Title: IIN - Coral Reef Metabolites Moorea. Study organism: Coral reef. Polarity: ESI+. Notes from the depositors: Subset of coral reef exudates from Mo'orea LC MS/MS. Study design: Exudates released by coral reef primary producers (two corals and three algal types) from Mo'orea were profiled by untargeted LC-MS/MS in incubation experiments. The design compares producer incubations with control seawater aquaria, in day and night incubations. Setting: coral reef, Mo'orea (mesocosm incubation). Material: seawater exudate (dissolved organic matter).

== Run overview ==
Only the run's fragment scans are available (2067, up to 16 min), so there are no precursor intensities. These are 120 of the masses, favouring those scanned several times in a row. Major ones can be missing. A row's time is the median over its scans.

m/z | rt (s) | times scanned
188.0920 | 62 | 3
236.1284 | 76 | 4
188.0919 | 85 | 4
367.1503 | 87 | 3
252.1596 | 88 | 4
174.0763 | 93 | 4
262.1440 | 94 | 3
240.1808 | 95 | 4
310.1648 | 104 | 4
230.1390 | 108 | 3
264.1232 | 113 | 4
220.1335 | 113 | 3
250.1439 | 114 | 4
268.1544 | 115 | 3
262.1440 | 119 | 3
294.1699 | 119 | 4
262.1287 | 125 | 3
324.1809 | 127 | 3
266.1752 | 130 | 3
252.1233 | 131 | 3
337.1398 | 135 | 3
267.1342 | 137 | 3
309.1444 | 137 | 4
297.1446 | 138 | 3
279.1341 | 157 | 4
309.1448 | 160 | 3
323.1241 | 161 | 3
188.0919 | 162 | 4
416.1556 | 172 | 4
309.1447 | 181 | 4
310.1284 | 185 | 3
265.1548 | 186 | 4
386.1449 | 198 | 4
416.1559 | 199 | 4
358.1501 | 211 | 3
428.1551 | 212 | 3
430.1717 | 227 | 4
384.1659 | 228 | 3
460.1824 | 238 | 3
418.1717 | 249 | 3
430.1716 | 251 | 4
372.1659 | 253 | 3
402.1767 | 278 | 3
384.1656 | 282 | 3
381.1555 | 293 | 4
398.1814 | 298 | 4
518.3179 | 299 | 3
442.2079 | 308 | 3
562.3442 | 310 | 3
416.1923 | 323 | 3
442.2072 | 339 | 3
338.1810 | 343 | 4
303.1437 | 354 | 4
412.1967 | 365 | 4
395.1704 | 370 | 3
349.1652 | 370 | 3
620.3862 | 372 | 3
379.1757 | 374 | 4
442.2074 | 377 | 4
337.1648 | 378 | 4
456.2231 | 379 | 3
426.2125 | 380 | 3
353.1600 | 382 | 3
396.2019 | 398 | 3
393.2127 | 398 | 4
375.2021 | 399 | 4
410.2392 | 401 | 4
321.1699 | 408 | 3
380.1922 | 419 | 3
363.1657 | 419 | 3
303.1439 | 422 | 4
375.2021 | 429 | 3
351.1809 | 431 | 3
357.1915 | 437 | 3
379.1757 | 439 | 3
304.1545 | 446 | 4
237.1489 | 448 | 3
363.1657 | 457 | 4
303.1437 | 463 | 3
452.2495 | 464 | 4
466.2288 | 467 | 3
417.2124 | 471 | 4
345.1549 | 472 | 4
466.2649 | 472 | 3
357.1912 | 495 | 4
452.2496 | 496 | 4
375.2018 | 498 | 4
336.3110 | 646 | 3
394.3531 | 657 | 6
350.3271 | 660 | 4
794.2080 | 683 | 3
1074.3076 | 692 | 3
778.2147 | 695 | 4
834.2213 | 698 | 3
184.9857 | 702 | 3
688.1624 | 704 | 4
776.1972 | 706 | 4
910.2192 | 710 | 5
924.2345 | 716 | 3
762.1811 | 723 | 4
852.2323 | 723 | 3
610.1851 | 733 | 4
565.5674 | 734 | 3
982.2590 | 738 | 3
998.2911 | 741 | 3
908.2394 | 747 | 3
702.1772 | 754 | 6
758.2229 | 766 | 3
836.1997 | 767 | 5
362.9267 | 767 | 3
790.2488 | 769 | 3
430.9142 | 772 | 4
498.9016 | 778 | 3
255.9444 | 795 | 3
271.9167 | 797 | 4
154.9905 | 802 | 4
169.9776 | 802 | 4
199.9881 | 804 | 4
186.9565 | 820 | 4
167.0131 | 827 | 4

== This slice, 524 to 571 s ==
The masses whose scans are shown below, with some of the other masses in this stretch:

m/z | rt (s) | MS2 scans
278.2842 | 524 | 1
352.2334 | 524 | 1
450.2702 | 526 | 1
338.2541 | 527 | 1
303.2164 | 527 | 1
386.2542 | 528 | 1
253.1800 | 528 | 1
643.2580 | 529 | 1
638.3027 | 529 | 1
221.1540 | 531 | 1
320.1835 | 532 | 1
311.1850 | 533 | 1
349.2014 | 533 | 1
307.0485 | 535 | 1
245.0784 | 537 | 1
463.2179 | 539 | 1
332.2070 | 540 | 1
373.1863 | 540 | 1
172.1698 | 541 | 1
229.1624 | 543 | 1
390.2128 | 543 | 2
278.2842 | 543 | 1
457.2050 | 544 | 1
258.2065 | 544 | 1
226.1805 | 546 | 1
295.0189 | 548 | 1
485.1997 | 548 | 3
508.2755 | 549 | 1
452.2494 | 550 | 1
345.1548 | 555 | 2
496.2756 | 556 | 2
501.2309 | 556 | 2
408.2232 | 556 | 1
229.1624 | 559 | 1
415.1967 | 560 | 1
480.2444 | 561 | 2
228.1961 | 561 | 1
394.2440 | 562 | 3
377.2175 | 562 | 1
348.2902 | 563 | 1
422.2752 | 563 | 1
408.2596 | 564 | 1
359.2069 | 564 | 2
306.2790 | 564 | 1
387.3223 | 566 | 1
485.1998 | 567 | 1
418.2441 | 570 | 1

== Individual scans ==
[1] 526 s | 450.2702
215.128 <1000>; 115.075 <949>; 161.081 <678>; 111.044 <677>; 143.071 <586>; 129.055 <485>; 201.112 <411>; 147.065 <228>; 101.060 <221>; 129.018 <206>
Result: C21H40NO9+; most likely C21H36O9 as [M+NH4]+. No structure assigned.
Peak assignments:
  m/z 215.128 C11H19O4+
  m/z 201.112 C10H17O4+
  m/z 161.081 C7H13O4+
  m/z 147.065 C6H11O4+
  m/z 143.071 C7H11O3+
  m/z 129.055 C6H9O3+
  m/z 129.018 C5H5O4+
  m/z 115.075 C6H11O2+
  m/z 111.044 C6H7O2+
  m/z 101.060 C5H9O2+

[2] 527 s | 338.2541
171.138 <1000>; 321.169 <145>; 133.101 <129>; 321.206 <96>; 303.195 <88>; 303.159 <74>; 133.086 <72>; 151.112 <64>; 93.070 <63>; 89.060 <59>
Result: C16H36NO6+; most likely C16H32O6 as [M+NH4]+. No structure assigned. Class: Fatty Acyls.
Peak assignments:
  m/z 171.138 C10H19O2+
  m/z 151.112 C10H15O+
  m/z 133.101 C10H13+
  m/z 133.086 C6H13O3+
  m/z 93.070 C7H9+
  m/z 89.060 C4H9O2+
Structure candidates for C16H32O6 [M+NH4]+, most likely first:
  27% 2-[2-[2-(2-hydroxyethoxy)ethoxy]ethoxy]ethyl octanoate, CCCCCCCC(=O)OCCOCCOCCOCCO
  73% other

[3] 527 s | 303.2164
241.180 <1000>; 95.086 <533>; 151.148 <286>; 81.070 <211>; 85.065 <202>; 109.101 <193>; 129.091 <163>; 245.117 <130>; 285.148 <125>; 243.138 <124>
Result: Ion formula probably C16H31O5+.
Peak assignments:
  m/z 241.180 C14H25O3+ loss of C2H6O2
  m/z 151.148 C11H19+ loss of C5H12O5
  m/z 129.091 C7H13O2+ loss of C9H18O3
  m/z 109.101 C8H13+ loss of C8H18O5
  m/z 95.086 C7H11+
  m/z 85.065 C5H9O+
  m/z 81.070 C6H9+

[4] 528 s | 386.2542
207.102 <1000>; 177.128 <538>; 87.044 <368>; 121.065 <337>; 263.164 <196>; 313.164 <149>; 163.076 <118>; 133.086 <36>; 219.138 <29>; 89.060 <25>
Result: Likely Cc1cc(CCC(=O)OCCOCCOCCO)cc(C(C)(C)C)c1O (C20H32O6, [M+NH4]+). Class: Benzene and substituted derivatives.
Peak assignments:
  m/z 313.164 C16H25O6+ (piece *c1cc(CCC(=O)OCCOCCOCCO)cc(C)c1O)
  m/z 207.102 C12H15O3+
  m/z 177.128 C12H17O+ (piece *Cc1cc(C)c(O)c(C(C)(C)C)c1)
  m/z 163.076 C10H11O2+
  m/z 121.065 C8H9O+
  m/z 87.044 C4H7O2+
Structure candidates for C20H32O6 [M+NH4]+, most likely first:
  80% Cc1cc(CCC(=O)OCCOCCOCCO)cc(C(C)(C)C)c1O
  20% other

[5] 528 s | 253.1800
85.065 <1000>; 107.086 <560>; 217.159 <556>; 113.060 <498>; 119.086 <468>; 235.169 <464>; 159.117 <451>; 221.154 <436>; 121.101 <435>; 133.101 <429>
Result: C15H25O3+; most likely C15H24O3 as [M+H]+. No structure assigned.
Peak assignments:
  m/z 235.169 C15H23O2+ loss of H2O
  m/z 221.154 C14H21O2+ loss of CH4O
  m/z 217.159 C15H21O+ loss of 2 H2O
  m/z 159.117 C12H15+
  m/z 133.101 C10H13+ loss of C5H12O3
  m/z 121.101 C9H13+ loss of C6H12O3
  m/z 119.086 C9H11+ loss of C6H14O3
  m/z 113.060 C6H9O2+ loss of C9H16O
  m/z 107.086 C8H11+ loss of C7H14O3
  m/z 85.065 C5H9O+ loss of C10H16O2

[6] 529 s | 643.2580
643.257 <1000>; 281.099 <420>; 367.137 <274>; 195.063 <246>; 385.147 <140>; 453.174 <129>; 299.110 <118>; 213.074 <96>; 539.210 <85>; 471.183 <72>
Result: Likely CC(O)CC(=O)OC(C)CC(=O)OC(C)CC(=O)OC(C)CC(=O)OC(C)CC(=O)OC(C)CC(=O)OC(C)CC(=O)O (C28H44O15, [M+Na]+). Class: Carboxylic acids and derivatives.
Peak assignments:
  m/z 643.257 C28H44NaO15+ precursor
  m/z 539.210 C24H36NaO12+ loss of C4H8O3
  m/z 471.183 C20H32NaO11+ loss of C8H12O4
  m/z 453.174 C20H30NaO10+ loss of C8H14O5
  m/z 385.147 C16H26NaO9+
  m/z 367.137 C16H24NaO8+
  m/z 299.110 C12H20NaO7+
  m/z 281.099 C12H18NaO6+
  m/z 213.074 C8H14NaO5+
  m/z 195.063 C8H12NaO4+
Structure candidates for C28H44O15 [M+Na]+, most likely first:
  80% CC(O)CC(=O)OC(C)CC(=O)OC(C)CC(=O)OC(C)CC(=O)OC(C)CC(=O)OC(C)CC(=O)OC(C)CC(=O)O
  20% other

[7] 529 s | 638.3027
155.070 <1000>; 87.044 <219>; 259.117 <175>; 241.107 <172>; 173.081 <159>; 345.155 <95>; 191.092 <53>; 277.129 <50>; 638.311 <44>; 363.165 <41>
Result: Comes out with scan 6, and the two masses fit one molecule, C28H44O15, as [M+Na]+ there and [M+NH4]+ here. Likely CC(O)CC(=O)OC(C)CC(=O)OC(C)CC(=O)OC(C)CC(=O)OC(C)CC(=O)OC(C)CC(=O)OC(C)CC(=O)O (C28H44O15, [M+NH4]+). Class: Carboxylic acids and derivatives.
Peak assignments:
  m/z 363.165 C16H27O9+
  m/z 345.155 C16H25O8+
  m/z 277.129 C12H21O7+
  m/z 259.117 C12H19O6+
  m/z 241.107 C12H17O5+
  m/z 191.092 C8H15O5+
  m/z 173.081 C8H13O4+
  m/z 155.070 C8H11O3+
  m/z 87.044 C4H7O2+
Structure candidates for C28H44O15 [M+NH4]+, most likely first:
  75% CC(O)CC(=O)OC(C)CC(=O)OC(C)CC(=O)OC(C)CC(=O)OC(C)CC(=O)OC(C)CC(=O)OC(C)CC(=O)O
  25% other

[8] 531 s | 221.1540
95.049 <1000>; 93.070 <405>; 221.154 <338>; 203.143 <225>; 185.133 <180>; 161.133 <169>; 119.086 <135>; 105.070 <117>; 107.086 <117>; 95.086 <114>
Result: Ion formula C14H21O2+; adduct and structure open.
Peak assignments:
  m/z 221.154 C14H21O2+ precursor
  m/z 203.143 C14H19O+ loss of H2O
  m/z 185.133 C14H17+ loss of 2 H2O
  m/z 161.133 C12H17+ loss of C2H4O2
  m/z 119.086 C9H11+ loss of C5H10O2
  m/z 107.086 C8H11+ loss of C6H10O2
  m/z 105.070 C8H9+ loss of C6H12O2
  m/z 95.086 C7H11+ loss of C7H10O2
  m/z 95.049 C6H7O+ loss of C8H14O
  m/z 93.070 C7H9+ loss of C7H12O2

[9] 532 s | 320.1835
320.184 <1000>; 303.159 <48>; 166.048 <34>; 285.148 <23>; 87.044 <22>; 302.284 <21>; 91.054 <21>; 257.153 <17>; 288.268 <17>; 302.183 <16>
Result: C16H27NNaO4+; most likely C16H27NO4 as [M+Na]+. No structure assigned. A better scan would help confirm this.
Peak assignments:
  m/z 320.184 C16H27NNaO4+ precursor
  m/z 166.048 C6H9NNaO3+ loss of C10H18O
  m/z 91.054 C7H7+
  m/z 87.044 C4H7O2+

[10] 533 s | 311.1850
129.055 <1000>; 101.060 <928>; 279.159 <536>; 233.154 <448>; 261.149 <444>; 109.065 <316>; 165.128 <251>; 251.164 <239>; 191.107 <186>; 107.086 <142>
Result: C17H27O5+; most likely C17H26O5 as [M+H]+. No structure assigned.
Peak assignments:
  m/z 279.159 C16H23O4+ loss of CH4O
  m/z 261.149 C16H21O3+
  m/z 251.164 C15H23O3+ loss of C2H4O2
  m/z 233.154 C15H21O2+ loss of C2H6O3
  m/z 191.107 C12H15O2+ loss of C5H12O3
  m/z 165.128 C11H17O+ loss of C6H10O4
  m/z 129.055 C6H9O3+ loss of C11H18O2
  m/z 109.065 C7H9O+
  m/z 107.086 C8H11+
  m/z 101.060 C5H9O2+

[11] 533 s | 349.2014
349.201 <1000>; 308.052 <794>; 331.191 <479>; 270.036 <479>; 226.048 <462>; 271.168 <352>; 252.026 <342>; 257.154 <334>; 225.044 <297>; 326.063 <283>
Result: C20H29O5+; most likely C20H28O5 as [M+H]+. No structure assigned.
Peak assignments:
  m/z 349.201 C20H29O5+ precursor
  m/z 331.191 C20H27O4+ loss of H2O
  m/z 257.154 C17H21O2+ loss of C3H8O3

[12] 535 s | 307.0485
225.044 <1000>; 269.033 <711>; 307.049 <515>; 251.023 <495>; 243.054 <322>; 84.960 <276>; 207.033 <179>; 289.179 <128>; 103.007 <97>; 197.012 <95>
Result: Unassigned.

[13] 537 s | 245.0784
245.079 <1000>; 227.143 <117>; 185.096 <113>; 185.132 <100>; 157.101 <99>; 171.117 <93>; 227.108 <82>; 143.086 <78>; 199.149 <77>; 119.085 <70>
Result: Ion formula probably C12H14NaO4+.

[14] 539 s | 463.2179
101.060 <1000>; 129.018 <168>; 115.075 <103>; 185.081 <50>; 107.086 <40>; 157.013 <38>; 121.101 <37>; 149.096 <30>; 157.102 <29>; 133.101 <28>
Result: Ion formula C21H35O11+; adduct and structure open. Class: Carboxylic acids and derivatives.
Peak assignments:
  m/z 185.081 C9H13O4+
  m/z 129.018 C5H5O4+
  m/z 115.075 C6H11O2+
  m/z 101.060 C5H9O2+

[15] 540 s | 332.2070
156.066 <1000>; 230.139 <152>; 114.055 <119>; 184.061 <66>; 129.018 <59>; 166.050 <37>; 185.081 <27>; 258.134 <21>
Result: C16H30NO6+; most likely C16H29NO6 as [M+H]+. No structure assigned.
Peak assignments:
  m/z 230.139 C11H20NO4+ loss of C5H10O2
  m/z 156.066 C7H10NO3+ loss of C9H20O3
  m/z 129.018 C5H5O4+
  m/z 114.055 C5H8NO2+

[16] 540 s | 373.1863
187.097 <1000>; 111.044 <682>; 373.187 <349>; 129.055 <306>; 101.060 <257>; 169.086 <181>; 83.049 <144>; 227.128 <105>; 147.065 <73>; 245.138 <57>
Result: Ion formula C18H29O8+; adduct and structure open.
Peak assignments:
  m/z 373.187 C18H29O8+ precursor
  m/z 245.138 C12H21O5+ loss of C6H8O3
  m/z 227.128 C12H19O4+ loss of C6H10O4
  m/z 187.097 C9H15O4+ loss of C9H14O4
  m/z 169.086 C9H13O3+
  m/z 147.065 C6H11O4+
  m/z 129.055 C6H9O3+
  m/z 111.044 C6H7O2+
  m/z 101.060 C5H9O2+
  m/z 83.049 C5H7O+

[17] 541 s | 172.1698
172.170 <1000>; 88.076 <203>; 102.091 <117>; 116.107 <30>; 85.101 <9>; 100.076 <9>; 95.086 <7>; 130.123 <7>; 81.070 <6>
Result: C10H22NO+; most likely C10H21NO as [M+H]+. No structure assigned.
Peak assignments:
  m/z 172.170 C10H22NO+ precursor
  m/z 116.107 C6H14NO+ loss of C4H8
  m/z 102.091 C5H12NO+ loss of C5H10
  m/z 100.076 C5H10NO+ loss of C5H12
  m/z 88.076 C4H10NO+ loss of C6H12
  m/z 85.101 C6H13+ loss of C4H9NO
Structure candidates for C10H21NO [M+H]+, most likely first:
  20% Decanamide, CCCCCCCCCC(N)=O
  80% other

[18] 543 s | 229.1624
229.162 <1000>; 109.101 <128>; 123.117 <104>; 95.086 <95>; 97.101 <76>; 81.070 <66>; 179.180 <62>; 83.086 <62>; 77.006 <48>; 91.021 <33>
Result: C13H25OS+; most likely C13H24OS as [M+H]+. No structure assigned.
Peak assignments:
  m/z 229.162 C13H25OS+ precursor
  m/z 179.180 C13H23+ loss of H2OS
  m/z 123.117 C9H15+ loss of C4H10OS
  m/z 109.101 C8H13+ loss of C5H12OS
  m/z 97.101 C7H13+ loss of C6H12OS
  m/z 95.086 C7H11+ loss of C6H14OS
  m/z 91.021 C3H7OS+ loss of C10H18
  m/z 83.086 C6H11+ loss of C7H14OS
  m/z 81.070 C6H9+ loss of C7H16OS
  m/z 77.006 C2H5OS+ loss of C11H20

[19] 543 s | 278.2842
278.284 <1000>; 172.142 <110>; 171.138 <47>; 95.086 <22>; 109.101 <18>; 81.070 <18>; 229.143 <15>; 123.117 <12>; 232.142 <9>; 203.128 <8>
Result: Ion formula probably C19H36N+.

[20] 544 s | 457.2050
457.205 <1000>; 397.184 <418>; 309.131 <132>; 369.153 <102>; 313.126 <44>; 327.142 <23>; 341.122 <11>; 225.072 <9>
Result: C20H34NaO10+; most likely C20H34O10 as [M+Na]+. No structure assigned.
Peak assignments:
  m/z 457.205 C20H34NaO10+ precursor
  m/z 397.184 C18H30NaO8+ loss of C2H4O2
  m/z 369.153 C16H26NaO8+ loss of C4H8O2
  m/z 327.142 C14H24NaO7+ loss of C6H10O3
  m/z 313.126 C13H22NaO7+ loss of C7H12O3
  m/z 309.131 C14H22NaO6+ loss of C6H12O4

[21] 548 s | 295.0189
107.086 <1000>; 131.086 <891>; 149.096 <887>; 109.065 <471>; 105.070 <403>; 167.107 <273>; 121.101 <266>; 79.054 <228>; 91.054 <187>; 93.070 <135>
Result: Fragments with one fitting formula: 93.070 C7H9+, 91.054 C7H7+, 79.054 C6H7+. Often a marker: 91.054 (benzyl or tropylium); isomers are possible.

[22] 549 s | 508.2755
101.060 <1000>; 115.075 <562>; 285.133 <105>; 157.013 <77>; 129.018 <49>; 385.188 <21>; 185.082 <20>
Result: C23H42NO11+; most likely C23H38O11 as [M+NH4]+. No structure assigned. Class: Carboxylic acids and derivatives.
Peak assignments:
  m/z 285.133 C14H21O6+
  m/z 157.013 C6H5O5+
  m/z 129.018 C5H5O4+
  m/z 115.075 C6H11O2+
  m/z 101.060 C5H9O2+

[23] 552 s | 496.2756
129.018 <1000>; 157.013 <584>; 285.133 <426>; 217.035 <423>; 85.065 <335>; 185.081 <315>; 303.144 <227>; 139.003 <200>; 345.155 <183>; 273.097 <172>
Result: C22H42NO11+; most likely C22H38O11 as [M+NH4]+. No structure assigned. A better scan would help confirm this.
Peak assignments:
  m/z 303.144 C14H23O7+ loss of C8H19NO4
  m/z 217.035 C8H9O7+
  m/z 185.081 C9H13O4+
  m/z 157.013 C6H5O5+
  m/z 129.018 C5H5O4+
  m/z 85.065 C5H9O+

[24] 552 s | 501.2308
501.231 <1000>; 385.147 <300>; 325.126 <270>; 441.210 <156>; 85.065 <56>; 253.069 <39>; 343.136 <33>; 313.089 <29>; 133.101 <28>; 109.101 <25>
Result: Elutes with scan 23, and together they fit one molecule, C22H38O11, as [M+NH4]+ there and [M+Na]+ here. That would make the ion C22H38NaO11+.
Peak assignments:
  m/z 501.231 C22H38NaO11+ precursor
  m/z 441.210 C20H34NaO9+ loss of C2H4O2
  m/z 385.147 C16H26NaO9+ loss of C6H12O2
  m/z 343.136 C14H24NaO8+ loss of C8H14O3
  m/z 325.126 C14H22NaO7+ loss of C8H16O4
  m/z 313.089 C12H18NaO8+ loss of C10H20O3
  m/z 253.069 C10H14NaO6+
  m/z 133.101 C10H13+
  m/z 109.101 C8H13+
  m/z 85.065 C5H9O+

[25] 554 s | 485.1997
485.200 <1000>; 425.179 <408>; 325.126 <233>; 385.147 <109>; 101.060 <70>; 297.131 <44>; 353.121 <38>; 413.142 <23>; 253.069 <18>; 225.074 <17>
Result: C21H34NaO11+; most likely C21H34O11 as [M+Na]+. No structure assigned. Class: Carboxylic acids and derivatives.
Peak assignments:
  m/z 485.200 C21H34NaO11+ precursor
  m/z 425.179 C19H30NaO9+ loss of C2H4O2
  m/z 413.142 C17H26NaO10+ loss of C4H8O
  m/z 385.147 C16H26NaO9+ loss of C5H8O2
  m/z 353.121 C15H22NaO8+ loss of C6H12O3
  m/z 325.126 C14H22NaO7+ loss of C7H12O4
  m/z 297.131 C13H22NaO6+ loss of C8H12O5
  m/z 253.069 C10H14NaO6+
  m/z 225.074 C9H14NaO5+
  m/z 101.060 C5H9O2+

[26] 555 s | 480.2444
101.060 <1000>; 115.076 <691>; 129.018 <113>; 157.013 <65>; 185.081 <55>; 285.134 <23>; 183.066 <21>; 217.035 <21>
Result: C21H38NO11+; most likely C21H34O11 as [M+NH4]+. No structure assigned. Class: Carboxylic acids and derivatives.
Peak assignments:
  m/z 185.081 C9H13O4+
  m/z 157.013 C6H5O5+
  m/z 129.018 C5H5O4+
  m/z 115.076 C6H11O2+
  m/z 101.060 C5H9O2+

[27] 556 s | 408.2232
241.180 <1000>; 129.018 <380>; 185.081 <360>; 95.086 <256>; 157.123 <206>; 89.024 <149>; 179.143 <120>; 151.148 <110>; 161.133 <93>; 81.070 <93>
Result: Ion formula probably C18H34NO9+.
Peak assignments:
  m/z 241.180 C14H25O3+ loss of C4H9NO6
  m/z 185.081 C9H13O4+
  m/z 179.143 C12H19O+
  m/z 161.133 C12H17+
  m/z 157.123 C9H17O2+
  m/z 151.148 C11H19+
  m/z 129.018 C5H5O4+
  m/z 95.086 C7H11+
  m/z 89.024 C3H5O3+
  m/z 81.070 C6H9+

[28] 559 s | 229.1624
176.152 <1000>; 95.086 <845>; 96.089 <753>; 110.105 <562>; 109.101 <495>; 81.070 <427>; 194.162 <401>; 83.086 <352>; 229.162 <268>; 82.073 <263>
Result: Ion formula probably C13H25OS+. Some main peaks are unassigned, so the spectrum may be mixed.

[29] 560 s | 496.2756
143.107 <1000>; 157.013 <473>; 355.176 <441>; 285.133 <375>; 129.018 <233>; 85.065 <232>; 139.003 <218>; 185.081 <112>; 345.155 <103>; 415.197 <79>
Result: C22H42NO11+; most likely C22H38O11 as [M+NH4]+. No structure assigned. Class: Carboxylic acids and derivatives.
Peak assignments:
  m/z 415.197 C20H31O9+
  m/z 185.081 C9H13O4+
  m/z 157.013 C6H5O5+
  m/z 143.107 C8H15O2+
  m/z 129.018 C5H5O4+
  m/z 85.065 C5H9O+

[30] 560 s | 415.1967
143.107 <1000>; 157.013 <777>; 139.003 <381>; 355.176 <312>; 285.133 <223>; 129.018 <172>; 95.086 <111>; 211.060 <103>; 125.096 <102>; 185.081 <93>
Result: Ion formula C20H31O9+; adduct and structure open. Class: Carboxylic acids and derivatives.
Peak assignments:
  m/z 355.176 C18H27O7+ loss of C2H4O2
  m/z 285.133 C14H21O6+ loss of C6H10O3
  m/z 211.060 C10H11O5+
  m/z 185.081 C9H13O4+
  m/z 157.013 C6H5O5+
  m/z 143.107 C8H15O2+
  m/z 129.018 C5H5O4+
  m/z 125.096 C8H13O+
  m/z 95.086 C7H11+

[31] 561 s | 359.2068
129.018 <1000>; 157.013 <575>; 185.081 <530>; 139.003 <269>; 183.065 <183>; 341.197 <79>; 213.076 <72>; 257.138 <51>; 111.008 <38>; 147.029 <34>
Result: Ion formula C18H31O7+; adduct and structure open. Class: Carboxylic acids and derivatives.
Peak assignments:
  m/z 341.197 C18H29O6+ loss of H2O
  m/z 257.138 C13H21O5+ loss of C5H10O2
  m/z 213.076 C10H13O5+ loss of C8H18O2
  m/z 185.081 C9H13O4+ loss of C9H18O3
  m/z 183.065 C9H11O4+ loss of C9H20O3
  m/z 157.013 C6H5O5+
  m/z 129.018 C5H5O4+

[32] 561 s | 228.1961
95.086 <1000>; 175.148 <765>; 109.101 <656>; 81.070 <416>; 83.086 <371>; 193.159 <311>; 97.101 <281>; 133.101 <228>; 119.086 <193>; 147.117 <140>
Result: Ion formula C13H26NO2+; adduct and structure open. Class: Fatty Acyls.
Peak assignments:
  m/z 193.159 C13H21O+ loss of H2O + NH3
  m/z 175.148 C13H19+ loss of 2 H2O + NH3
  m/z 147.117 C11H15+
  m/z 133.101 C10H13+
  m/z 119.086 C9H11+
  m/z 109.101 C8H13+ loss of C5H13NO2
  m/z 97.101 C7H13+ loss of C6H13NO2
  m/z 95.086 C7H11+ loss of C6H15NO2
  m/z 83.086 C6H11+ loss of C7H15NO2
  m/z 81.070 C6H9+ loss of C7H17NO2

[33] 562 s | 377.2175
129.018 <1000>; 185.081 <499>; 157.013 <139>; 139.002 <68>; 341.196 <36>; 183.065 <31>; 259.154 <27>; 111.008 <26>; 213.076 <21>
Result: C18H33O8+; most likely C18H32O8 as [M+H]+. No structure assigned. Class: Carboxylic acids and derivatives.
Peak assignments:
  m/z 185.081 C9H13O4+ loss of C9H20O4
  m/z 157.013 C6H5O5+
  m/z 129.018 C5H5O4+

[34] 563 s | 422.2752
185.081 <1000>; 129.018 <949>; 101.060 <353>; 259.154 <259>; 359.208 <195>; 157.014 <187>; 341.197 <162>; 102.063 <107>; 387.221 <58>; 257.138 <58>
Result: C20H40NO8+; most likely C20H36O8 as [M+NH4]+. No structure assigned. Class: Carboxylic acids and derivatives.
Peak assignments:
  m/z 341.197 C18H29O6+
  m/z 259.154 C13H23O5+ loss of C7H17NO3
  m/z 185.081 C9H13O4+
  m/z 157.014 C6H5O5+
  m/z 129.018 C5H5O4+
  m/z 101.060 C5H9O2+

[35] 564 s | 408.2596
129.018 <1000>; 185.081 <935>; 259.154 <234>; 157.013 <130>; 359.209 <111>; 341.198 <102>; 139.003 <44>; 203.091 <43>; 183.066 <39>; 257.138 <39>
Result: C19H38NO8+; most likely C19H34O8 as [M+NH4]+. No structure assigned. Class: Carboxylic acids and derivatives.
Peak assignments:
  m/z 259.154 C13H23O5+ loss of C6H15NO3
  m/z 203.091 C9H15O5+
  m/z 185.081 C9H13O4+
  m/z 157.013 C6H5O5+
  m/z 129.018 C5H5O4+

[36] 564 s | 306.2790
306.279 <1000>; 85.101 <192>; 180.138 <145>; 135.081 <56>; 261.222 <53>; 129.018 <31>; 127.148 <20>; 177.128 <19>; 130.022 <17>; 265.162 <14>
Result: C20H36NO+; most likely C20H35NO as [M+H]+. No structure assigned. Class: Benzene and substituted derivatives.
Peak assignments:
  m/z 306.279 C20H36NO+ precursor
  m/z 261.222 C18H29O+ loss of C2H7N
  m/z 180.138 C11H18NO+ loss of C9H18
  m/z 177.128 C12H17O+ loss of C8H19N
  m/z 135.081 C9H11O+ loss of C11H25N
  m/z 127.148 C9H19+ loss of C11H17NO
  m/z 85.101 C6H13+

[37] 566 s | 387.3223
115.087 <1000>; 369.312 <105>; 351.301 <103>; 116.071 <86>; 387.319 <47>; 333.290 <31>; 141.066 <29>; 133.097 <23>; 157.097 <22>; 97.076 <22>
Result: [M+H]+ of C21H42N2O4; a weak lead is 3-hydroxyhexadecanoyl ornithine, CCCCCCCCCCCCCC(O)CC(=O)NC(CCCN)C(=O)O or something close to it. Class: Carboxylic acids and derivatives.
Peak assignments:
  m/z 387.319 C21H43N2O4+ precursor
  m/z 369.312 C21H41N2O3+ loss of H2O
  m/z 351.301 C21H39N2O2+ loss of 2 H2O
  m/z 116.071 C5H10NO2+
  m/z 115.087 C5H11N2O+

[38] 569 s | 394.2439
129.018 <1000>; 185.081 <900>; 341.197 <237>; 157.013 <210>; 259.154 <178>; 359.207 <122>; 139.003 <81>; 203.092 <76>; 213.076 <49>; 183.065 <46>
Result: Elutes with scan 33, and the two masses fit one molecule, C18H32O8, as [M+H]+ there and [M+NH4]+ here. The ion is then C18H36NO8+.
Peak assignments:
  m/z 359.207 C18H31O7+ loss of H2O + NH3
  m/z 341.197 C18H29O6+ loss of 2 H2O + NH3
  m/z 259.154 C13H23O5+ loss of C5H13NO3
  m/z 213.076 C10H13O5+
  m/z 203.092 C9H15O5+ loss of C9H21NO3
  m/z 185.081 C9H13O4+
  m/z 183.065 C9H11O4+
  m/z 157.013 C6H5O5+
  m/z 129.018 C5H5O4+

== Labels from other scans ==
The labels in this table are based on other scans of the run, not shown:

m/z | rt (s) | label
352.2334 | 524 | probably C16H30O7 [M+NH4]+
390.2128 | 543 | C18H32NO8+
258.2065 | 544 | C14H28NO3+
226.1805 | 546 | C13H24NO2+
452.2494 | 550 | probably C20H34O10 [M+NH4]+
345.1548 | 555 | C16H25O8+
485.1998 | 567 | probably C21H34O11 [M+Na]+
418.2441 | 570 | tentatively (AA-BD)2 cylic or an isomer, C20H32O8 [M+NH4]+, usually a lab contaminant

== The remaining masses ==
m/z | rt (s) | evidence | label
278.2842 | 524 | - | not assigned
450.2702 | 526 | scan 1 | probably C21H36O9 [M+NH4]+
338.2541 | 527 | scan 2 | probably C16H32O6 [M+NH4]+
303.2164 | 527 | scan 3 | tentatively C16H31O5+
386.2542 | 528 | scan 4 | likely Cc1cc(CCC(=O)OCCOCCOCCO)cc(C(C)(C)C)c1O, C20H32O6 [M+NH4]+, usually a lab contaminant
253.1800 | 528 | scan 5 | probably C15H24O3 [M+H]+
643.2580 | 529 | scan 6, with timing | probably [M+Na]+ of the molecule that gives 638.3027 (C28H44O15), usually a lab contaminant
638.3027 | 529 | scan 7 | likely CC(O)CC(=O)OC(C)CC(=O)OC(C)CC(=O)OC(C)CC(=O)OC(C)CC(=O)OC(C)CC(=O)OC(C)CC(=O)O, C28H44O15 [M+NH4]+, usually a lab contaminant
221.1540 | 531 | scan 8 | C14H21O2+
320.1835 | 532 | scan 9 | probably C16H27NO4 [M+Na]+
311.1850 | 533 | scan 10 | probably C17H26O5 [M+H]+
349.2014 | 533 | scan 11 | probably C20H28O5 [M+H]+
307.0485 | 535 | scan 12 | not assigned
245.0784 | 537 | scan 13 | tentatively C12H14NaO4+
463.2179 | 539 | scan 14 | C21H35O11+
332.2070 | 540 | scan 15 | probably C16H29NO6 [M+H]+
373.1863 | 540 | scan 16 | C18H29O8+
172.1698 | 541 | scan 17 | probably C10H21NO [M+H]+
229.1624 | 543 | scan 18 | probably C13H24OS [M+H]+
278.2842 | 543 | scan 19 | tentatively C19H36N+
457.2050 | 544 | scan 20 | probably C20H34O10 [M+Na]+
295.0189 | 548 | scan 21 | not assigned
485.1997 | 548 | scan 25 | probably C21H34O11 [M+Na]+
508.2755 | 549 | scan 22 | probably C23H38O11 [M+NH4]+
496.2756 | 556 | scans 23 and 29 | probably C22H38O11 [M+NH4]+
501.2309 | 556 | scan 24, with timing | probably [M+Na]+ of the molecule that gives 496.2756 (C22H38O11)
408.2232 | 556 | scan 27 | tentatively C18H34NO9+
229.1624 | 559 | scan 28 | tentatively C13H25OS+ (the spectrum may be mixed)
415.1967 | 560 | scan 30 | C20H31O9+
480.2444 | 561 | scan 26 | probably C21H34O11 [M+NH4]+
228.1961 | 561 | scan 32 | C13H26NO2+
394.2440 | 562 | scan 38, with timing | probably [M+NH4]+ of the molecule that gives 377.2175 (C18H32O8)
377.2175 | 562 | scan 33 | probably C18H32O8 [M+H]+
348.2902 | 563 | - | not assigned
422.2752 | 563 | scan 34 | probably C20H36O8 [M+NH4]+
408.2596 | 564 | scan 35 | probably C19H34O8 [M+NH4]+
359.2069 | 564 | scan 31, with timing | probably [M+H-H2O]+ of the molecule that gives 377.2175 (C18H32O8)
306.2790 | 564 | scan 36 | probably C20H35NO [M+H]+
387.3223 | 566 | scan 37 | tentatively 3-hydroxyhexadecanoyl ornithine or an isomer, C21H42N2O4 [M+H]+

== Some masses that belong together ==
- At 529 s, 2 masses probably come from one molecule, likely CC(O)CC(=O)OC(C)CC(=O)OC(C)CC(=O)OC(C)CC(=O)OC(C)CC(=O)OC(C)CC(=O)OC(C)CC(=O)O (C28H44O15), usually a lab contaminant: 638.3027 [M+NH4]+ and 643.2580 [M+Na]+.
- At 556 s, 2 masses probably come from one molecule, C22H38O11: 496.2756 [M+NH4]+ and 501.2309 [M+Na]+.
- At 562 s, 3 masses probably come from one molecule, C18H32O8: 377.2175 [M+H]+, 394.2440 [M+NH4]+ and 359.2069 [M+H-H2O]+.